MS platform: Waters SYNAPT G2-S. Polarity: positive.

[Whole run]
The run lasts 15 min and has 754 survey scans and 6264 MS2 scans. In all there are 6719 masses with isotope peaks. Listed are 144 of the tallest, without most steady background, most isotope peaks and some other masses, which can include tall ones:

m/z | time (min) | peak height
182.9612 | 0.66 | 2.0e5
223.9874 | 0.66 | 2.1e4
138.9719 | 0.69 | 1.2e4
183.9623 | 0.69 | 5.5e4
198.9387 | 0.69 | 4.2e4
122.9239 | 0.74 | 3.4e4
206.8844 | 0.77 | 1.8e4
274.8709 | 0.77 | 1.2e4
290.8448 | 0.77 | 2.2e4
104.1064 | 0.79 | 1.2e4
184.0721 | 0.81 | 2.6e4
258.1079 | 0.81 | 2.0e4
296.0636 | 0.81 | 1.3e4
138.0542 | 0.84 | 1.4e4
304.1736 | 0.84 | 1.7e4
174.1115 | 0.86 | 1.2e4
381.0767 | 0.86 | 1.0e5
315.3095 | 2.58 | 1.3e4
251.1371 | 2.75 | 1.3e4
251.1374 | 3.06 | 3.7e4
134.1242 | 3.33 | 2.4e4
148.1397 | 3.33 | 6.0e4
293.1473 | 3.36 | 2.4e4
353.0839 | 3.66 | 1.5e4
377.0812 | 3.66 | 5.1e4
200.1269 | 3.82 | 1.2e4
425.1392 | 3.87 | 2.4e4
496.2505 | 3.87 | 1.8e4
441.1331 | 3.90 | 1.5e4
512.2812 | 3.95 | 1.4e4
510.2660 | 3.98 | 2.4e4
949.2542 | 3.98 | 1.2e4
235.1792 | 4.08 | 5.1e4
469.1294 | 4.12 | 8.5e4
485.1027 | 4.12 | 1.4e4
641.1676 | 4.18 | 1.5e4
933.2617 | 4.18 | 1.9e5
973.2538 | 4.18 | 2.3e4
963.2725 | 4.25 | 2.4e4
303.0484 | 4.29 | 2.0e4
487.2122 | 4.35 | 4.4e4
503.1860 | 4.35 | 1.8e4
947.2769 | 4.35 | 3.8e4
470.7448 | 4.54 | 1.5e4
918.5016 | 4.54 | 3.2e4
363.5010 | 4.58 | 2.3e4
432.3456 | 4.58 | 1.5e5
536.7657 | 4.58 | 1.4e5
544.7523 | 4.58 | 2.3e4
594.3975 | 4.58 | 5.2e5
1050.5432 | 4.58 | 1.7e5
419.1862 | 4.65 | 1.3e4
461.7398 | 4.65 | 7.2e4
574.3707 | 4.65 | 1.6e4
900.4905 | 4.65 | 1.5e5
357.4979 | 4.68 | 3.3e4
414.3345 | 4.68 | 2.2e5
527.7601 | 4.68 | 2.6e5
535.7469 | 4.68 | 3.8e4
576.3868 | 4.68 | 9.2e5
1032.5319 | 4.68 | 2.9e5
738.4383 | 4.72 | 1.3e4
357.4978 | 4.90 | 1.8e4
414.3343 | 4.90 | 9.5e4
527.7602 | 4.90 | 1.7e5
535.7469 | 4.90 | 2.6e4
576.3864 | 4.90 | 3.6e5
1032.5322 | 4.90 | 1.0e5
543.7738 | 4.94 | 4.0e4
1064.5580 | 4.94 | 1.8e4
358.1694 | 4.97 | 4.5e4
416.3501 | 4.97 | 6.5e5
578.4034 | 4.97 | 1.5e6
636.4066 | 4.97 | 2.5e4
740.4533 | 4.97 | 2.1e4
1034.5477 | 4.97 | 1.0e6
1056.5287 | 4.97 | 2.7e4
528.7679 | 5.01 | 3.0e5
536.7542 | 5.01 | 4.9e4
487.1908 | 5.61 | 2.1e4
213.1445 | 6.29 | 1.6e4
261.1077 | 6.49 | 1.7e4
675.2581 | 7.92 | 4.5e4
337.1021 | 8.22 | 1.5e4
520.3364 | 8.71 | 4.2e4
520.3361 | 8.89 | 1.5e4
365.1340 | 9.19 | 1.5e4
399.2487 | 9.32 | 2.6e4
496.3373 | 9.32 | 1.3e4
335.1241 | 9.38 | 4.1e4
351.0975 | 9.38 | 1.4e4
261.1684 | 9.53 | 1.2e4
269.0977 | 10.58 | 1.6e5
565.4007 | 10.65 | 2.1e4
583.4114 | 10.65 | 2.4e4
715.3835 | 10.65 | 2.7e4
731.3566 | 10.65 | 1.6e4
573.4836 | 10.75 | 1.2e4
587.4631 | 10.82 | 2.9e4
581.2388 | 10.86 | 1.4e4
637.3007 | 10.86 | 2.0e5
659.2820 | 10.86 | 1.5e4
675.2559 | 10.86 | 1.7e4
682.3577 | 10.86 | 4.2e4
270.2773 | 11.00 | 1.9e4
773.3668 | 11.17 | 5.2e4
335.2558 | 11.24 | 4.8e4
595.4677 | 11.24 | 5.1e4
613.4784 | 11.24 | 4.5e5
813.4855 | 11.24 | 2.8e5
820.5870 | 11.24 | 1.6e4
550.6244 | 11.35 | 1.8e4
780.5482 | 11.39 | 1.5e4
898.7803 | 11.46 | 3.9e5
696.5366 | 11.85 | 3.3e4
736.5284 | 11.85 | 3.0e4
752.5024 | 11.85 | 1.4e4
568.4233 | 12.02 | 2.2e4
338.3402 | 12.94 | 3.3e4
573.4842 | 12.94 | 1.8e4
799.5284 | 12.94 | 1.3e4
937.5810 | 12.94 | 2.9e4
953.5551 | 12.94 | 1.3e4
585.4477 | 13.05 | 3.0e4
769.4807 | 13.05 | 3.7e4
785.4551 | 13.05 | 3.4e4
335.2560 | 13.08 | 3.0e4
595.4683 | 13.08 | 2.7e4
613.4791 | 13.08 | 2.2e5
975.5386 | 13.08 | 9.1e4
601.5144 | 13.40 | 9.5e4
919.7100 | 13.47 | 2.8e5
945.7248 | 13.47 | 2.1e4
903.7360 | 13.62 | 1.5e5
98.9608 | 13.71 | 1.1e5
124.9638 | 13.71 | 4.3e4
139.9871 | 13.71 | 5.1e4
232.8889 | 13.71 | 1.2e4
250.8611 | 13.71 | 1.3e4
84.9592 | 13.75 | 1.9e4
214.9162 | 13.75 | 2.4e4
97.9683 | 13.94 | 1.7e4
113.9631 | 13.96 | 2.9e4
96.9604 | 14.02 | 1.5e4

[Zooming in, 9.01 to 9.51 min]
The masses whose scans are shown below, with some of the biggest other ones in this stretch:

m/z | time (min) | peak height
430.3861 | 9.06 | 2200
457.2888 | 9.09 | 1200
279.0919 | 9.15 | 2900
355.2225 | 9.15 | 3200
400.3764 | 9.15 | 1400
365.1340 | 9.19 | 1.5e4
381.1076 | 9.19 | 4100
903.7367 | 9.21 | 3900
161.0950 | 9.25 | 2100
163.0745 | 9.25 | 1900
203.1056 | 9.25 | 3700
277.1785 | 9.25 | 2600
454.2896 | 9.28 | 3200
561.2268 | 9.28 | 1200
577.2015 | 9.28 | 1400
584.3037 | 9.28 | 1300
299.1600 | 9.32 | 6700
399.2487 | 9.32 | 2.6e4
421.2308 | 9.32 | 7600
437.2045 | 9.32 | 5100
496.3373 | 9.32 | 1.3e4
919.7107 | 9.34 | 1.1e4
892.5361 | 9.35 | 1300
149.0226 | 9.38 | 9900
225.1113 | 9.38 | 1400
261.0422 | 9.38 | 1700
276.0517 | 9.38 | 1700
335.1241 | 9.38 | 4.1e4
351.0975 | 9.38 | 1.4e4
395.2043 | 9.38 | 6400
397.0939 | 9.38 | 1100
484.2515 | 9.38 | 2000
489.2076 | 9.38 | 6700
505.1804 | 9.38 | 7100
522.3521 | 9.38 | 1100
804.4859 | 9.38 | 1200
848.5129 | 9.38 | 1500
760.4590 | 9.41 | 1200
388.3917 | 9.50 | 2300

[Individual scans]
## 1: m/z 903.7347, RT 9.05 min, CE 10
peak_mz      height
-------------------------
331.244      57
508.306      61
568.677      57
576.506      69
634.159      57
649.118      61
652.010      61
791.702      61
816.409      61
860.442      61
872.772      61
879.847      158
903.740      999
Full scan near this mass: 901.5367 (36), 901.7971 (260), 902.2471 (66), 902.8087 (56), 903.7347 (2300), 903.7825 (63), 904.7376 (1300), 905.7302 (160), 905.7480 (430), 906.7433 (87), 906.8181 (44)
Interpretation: Best ion formula, uncertain: C59H99O6+. A better scan would help confirm this.

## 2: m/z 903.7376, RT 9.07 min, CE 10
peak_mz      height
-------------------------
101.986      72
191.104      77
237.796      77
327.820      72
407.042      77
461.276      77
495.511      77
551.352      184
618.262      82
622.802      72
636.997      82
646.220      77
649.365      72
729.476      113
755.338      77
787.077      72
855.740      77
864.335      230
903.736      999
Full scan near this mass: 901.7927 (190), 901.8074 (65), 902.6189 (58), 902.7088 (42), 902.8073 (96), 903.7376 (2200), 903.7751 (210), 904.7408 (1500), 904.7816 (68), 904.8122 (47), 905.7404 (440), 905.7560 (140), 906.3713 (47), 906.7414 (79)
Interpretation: Best ion formula, uncertain: C59H99O6+. A better scan would help confirm this.

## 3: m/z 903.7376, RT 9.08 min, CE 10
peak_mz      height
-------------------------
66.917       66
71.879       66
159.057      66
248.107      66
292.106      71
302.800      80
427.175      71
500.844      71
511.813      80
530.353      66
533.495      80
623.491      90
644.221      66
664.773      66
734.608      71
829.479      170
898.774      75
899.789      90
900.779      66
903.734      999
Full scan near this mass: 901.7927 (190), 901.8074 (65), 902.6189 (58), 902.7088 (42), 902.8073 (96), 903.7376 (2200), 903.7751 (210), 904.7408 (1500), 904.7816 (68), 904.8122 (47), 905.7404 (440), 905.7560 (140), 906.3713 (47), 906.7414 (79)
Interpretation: Best ion formula, uncertain: C59H99O6+. A better scan would help confirm this.

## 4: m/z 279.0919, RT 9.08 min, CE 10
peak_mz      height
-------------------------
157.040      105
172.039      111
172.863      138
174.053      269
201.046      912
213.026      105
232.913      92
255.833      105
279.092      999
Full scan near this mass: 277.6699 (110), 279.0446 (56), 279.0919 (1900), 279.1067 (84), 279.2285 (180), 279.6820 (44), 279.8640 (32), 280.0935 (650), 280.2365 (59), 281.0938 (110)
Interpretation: Tentatively Triphenylphosphine oxide, O=P(c1ccccc1)(c1ccccc1)c1ccccc1 (C18H15OP, [M+H]+).

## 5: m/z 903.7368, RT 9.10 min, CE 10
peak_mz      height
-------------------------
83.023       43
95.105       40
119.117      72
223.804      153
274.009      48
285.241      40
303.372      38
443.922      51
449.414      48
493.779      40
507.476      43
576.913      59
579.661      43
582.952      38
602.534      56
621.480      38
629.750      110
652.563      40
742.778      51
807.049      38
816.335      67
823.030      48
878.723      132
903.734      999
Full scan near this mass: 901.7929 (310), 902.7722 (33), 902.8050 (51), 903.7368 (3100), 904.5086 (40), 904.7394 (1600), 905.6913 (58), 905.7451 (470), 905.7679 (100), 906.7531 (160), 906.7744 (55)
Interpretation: Best ion formula, uncertain: C59H99O6+. A better scan would help confirm this.

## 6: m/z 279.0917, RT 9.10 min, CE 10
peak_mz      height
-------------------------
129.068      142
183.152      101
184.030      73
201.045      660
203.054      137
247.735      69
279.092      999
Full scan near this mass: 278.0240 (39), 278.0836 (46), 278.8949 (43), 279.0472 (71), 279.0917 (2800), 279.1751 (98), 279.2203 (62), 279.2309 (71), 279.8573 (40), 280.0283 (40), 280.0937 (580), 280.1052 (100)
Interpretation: Tentatively Triphenylphosphine oxide, O=P(c1ccccc1)(c1ccccc1)c1ccccc1 (C18H15OP, [M+H]+).
Possible structures for C18H15OP [M+H]+ (probability): Triphenylphosphine oxide, O=P(c1ccccc1)(c1ccccc1)c1ccccc1 (56%); not listed (44%)
Annotated peaks: m/z 279.092 C18H16OP+ (precursor); m/z 201.045 C12H10OP+

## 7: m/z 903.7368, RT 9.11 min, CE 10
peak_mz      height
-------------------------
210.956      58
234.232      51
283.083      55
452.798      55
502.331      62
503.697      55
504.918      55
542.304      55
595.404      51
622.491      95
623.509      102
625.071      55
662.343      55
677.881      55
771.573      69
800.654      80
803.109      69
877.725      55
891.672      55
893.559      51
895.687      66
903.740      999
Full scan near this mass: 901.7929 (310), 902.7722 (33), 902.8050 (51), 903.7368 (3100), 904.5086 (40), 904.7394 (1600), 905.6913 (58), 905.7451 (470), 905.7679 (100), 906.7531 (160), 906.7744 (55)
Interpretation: Best ion formula, uncertain: C59H99O6+. A better scan would help confirm this.

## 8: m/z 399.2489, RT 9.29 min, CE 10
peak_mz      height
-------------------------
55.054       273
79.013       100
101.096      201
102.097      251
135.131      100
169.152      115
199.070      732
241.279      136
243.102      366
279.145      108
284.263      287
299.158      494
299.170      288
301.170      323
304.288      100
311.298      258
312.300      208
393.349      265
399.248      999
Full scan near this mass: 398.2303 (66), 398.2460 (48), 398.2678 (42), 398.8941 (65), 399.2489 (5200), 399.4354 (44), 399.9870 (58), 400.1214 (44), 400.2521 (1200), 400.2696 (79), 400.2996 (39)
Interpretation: Best ion formula, uncertain: C18H40O7P+. Much of the strong signal is not assigned to this ion.

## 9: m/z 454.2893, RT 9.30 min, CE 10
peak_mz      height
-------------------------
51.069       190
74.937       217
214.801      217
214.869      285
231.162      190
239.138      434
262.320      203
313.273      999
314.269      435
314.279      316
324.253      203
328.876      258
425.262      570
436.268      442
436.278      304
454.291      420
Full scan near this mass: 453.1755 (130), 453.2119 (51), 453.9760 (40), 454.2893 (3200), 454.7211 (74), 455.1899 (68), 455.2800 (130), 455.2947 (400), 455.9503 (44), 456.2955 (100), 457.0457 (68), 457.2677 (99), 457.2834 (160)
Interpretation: Lipid: LPE 16:0 (C21H44NO7P, [M+H]+).
Annotated peaks: m/z 454.291 C21H45NO7P+ (precursor); m/z 436.278 C21H43NO6P+; m/z 425.262 C20H42O7P+; m/z 324.253 C19H34NO3+; m/z 314.269 C18H36NO3+; m/z 313.273 C19H37O3+; m/z 231.162 C15H21NO+•

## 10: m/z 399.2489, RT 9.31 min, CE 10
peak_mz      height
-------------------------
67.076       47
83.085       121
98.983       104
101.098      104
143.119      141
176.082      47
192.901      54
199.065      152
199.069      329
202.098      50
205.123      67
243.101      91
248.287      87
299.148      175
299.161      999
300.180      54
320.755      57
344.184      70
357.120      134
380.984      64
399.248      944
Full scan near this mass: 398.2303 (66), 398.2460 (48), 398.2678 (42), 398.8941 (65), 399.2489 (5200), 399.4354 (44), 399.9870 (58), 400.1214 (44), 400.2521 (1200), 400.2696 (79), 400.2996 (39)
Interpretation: [M+H]+ of C18H39O7P: Tri(butoxyethyl)phosphate, CCCCOCCOP(=O)(OCCOCCCC)OCCOCCCC, or an isomer much like it. Likely class: Organic phosphoric acids and derivatives.
Possible structures for C18H39O7P [M+H]+ (probability): Tri(butoxyethyl)phosphate, CCCCOCCOP(=O)(OCCOCCCC)OCCOCCCC (56%); tris[1-(2-methylpropoxy)ethyl] phosphate, CC(C)COC(C)OP(=O)(OC(C)OCC(C)C)OC(C)OCC(C)C (16%); not listed (28%)
Annotated peaks: m/z 399.248 C18H40O7P+ (precursor); m/z 299.161 C12H28O6P+; m/z 205.123 C13H17O2+; m/z 98.983 H4O4P+; m/z 83.085 C6H11+

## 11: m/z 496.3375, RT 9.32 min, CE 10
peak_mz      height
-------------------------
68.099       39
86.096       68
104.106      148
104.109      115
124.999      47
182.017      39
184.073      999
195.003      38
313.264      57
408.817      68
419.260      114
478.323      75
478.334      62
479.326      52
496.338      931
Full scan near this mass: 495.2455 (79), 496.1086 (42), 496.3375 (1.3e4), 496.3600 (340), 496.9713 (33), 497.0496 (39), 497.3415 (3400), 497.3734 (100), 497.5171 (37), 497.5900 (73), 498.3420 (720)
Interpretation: Level 3: LPC 16:0 | C24H50NO7P | [M+H]+.
Annotated peaks: m/z 496.338 C24H51NO7P+ (precursor); m/z 184.073 C5H15NO4P+; m/z 124.999 C2H6O4P+; m/z 104.106 C5H14NO+; m/z 86.096 C5H12N+

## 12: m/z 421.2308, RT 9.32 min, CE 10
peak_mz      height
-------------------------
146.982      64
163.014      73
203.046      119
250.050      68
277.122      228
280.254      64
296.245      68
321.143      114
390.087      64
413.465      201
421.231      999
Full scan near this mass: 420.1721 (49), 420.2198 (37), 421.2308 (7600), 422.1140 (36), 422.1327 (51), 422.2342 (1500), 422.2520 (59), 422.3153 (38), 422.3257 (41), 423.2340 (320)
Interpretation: Elutes with scan 10, and the two masses fit one molecule, C18H39O7P, as [M+H]+ there and [M+Na]+ here. The ion is then C18H39NaO7P+.

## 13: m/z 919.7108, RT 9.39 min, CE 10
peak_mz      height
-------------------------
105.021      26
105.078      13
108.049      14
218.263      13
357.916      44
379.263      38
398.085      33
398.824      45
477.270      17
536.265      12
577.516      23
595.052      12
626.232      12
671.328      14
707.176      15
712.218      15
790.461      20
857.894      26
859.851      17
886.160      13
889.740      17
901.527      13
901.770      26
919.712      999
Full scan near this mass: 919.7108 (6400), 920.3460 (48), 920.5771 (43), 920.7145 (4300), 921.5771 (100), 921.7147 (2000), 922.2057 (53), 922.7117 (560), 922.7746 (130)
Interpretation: Best ion formula, uncertain: C57H100KO6+. This ion alone may not settle the call.

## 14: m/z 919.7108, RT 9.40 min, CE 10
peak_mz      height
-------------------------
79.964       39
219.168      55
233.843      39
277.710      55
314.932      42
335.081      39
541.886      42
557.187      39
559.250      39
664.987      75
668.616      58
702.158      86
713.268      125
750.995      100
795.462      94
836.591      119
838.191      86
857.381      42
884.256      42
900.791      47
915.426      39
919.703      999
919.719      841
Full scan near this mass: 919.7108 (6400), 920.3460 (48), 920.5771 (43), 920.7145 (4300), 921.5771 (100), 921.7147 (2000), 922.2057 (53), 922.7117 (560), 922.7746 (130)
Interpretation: Best ion formula, uncertain: C57H100KO6+. This ion alone may not settle the call.

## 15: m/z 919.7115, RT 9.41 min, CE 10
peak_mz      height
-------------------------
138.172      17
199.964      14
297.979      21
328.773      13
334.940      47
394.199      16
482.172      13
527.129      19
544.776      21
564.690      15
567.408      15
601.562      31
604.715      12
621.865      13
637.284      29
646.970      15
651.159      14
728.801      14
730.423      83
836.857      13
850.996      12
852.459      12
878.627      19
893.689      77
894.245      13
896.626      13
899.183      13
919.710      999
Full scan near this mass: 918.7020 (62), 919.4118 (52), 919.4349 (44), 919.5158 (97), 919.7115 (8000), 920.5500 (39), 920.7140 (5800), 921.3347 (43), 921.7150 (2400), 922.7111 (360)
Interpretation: Best ion formula, uncertain: C57H100KO6+. This ion alone may not settle the call.

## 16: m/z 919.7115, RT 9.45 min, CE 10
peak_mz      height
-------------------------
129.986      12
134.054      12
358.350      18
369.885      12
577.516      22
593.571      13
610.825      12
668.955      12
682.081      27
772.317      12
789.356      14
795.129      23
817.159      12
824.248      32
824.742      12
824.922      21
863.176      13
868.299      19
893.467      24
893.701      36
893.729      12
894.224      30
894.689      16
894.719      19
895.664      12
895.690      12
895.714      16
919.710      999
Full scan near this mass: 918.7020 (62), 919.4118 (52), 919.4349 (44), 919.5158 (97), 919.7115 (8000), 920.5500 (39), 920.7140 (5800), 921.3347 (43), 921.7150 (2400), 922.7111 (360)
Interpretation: Best ion formula, uncertain: C57H100KO6+. This ion alone may not settle the call.

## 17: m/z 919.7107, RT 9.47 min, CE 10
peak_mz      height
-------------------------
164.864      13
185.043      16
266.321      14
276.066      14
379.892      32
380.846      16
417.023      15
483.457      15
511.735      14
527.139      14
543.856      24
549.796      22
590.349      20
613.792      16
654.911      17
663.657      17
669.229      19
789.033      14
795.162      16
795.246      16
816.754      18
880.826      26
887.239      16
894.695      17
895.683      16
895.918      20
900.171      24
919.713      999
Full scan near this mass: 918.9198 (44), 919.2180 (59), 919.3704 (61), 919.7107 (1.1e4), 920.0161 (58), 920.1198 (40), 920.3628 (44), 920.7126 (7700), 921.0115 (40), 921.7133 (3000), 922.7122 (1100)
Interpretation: Best ion formula, uncertain: C57H100KO6+. This ion alone may not settle the call.

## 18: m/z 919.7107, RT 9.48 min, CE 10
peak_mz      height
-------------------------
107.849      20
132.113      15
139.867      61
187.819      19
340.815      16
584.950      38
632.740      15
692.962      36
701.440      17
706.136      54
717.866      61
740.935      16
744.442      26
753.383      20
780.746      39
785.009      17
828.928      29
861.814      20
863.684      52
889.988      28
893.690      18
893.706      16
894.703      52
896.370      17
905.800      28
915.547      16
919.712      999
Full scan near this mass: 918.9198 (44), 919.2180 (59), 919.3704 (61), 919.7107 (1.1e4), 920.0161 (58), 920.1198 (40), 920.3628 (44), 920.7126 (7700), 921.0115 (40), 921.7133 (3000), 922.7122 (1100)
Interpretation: Best ion formula, uncertain: C57H100KO6+. This ion alone may not settle the call.

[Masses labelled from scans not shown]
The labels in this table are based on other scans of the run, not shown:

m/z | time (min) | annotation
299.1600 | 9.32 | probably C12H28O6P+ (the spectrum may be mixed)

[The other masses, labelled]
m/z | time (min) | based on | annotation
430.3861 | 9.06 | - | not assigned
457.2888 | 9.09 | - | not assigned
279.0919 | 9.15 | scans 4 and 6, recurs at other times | tentatively Triphenylphosphine oxide, C18H15OP [M+H]+, usually a lab contaminant (perhaps background, or a peak's tail)
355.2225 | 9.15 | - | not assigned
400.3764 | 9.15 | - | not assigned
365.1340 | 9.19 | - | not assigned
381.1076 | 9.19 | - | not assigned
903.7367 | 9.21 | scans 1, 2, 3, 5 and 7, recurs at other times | tentatively C59H99O6+ (perhaps background, or a peak's tail)
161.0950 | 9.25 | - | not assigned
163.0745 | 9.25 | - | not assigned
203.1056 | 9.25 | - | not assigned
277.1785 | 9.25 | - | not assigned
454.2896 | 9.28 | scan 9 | LPE 16:0, C21H44NO7P [M+H]+
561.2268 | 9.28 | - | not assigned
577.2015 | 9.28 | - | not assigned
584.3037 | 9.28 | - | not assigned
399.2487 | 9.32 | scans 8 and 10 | Tri(butoxyethyl)phosphate or an isomer, C18H39O7P [M+H]+, usually a lab contaminant
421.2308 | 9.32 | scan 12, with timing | probably [M+Na]+ of the molecule that gives 399.2487 (Tri(butoxyethyl)phosphate or an isomer), usually a lab contaminant
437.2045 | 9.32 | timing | probably [M+K]+ of the molecule that gives 399.2487 (Tri(butoxyethyl)phosphate or an isomer), usually a lab contaminant
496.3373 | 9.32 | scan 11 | LPC 16:0, C24H50NO7P [M+H]+
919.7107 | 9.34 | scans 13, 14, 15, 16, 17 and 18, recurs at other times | tentatively C57H100KO6+ (perhaps background, or a peak's tail)
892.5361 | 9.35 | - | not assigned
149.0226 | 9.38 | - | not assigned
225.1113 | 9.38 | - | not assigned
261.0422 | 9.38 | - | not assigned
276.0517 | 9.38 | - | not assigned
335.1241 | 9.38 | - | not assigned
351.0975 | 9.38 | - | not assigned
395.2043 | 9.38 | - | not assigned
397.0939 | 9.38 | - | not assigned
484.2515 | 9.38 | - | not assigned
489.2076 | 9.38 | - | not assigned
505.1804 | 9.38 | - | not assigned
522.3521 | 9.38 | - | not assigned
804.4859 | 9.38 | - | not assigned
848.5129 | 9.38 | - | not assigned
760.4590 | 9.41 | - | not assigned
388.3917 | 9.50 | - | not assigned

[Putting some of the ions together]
- At 9.32 min, 3 masses probably come from one molecule, Tri(butoxyethyl)phosphate or an isomer (C18H39O7P), usually a lab contaminant: 399.2487 [M+H]+, 421.2308 [M+Na]+ and 437.2045 [M+K]+.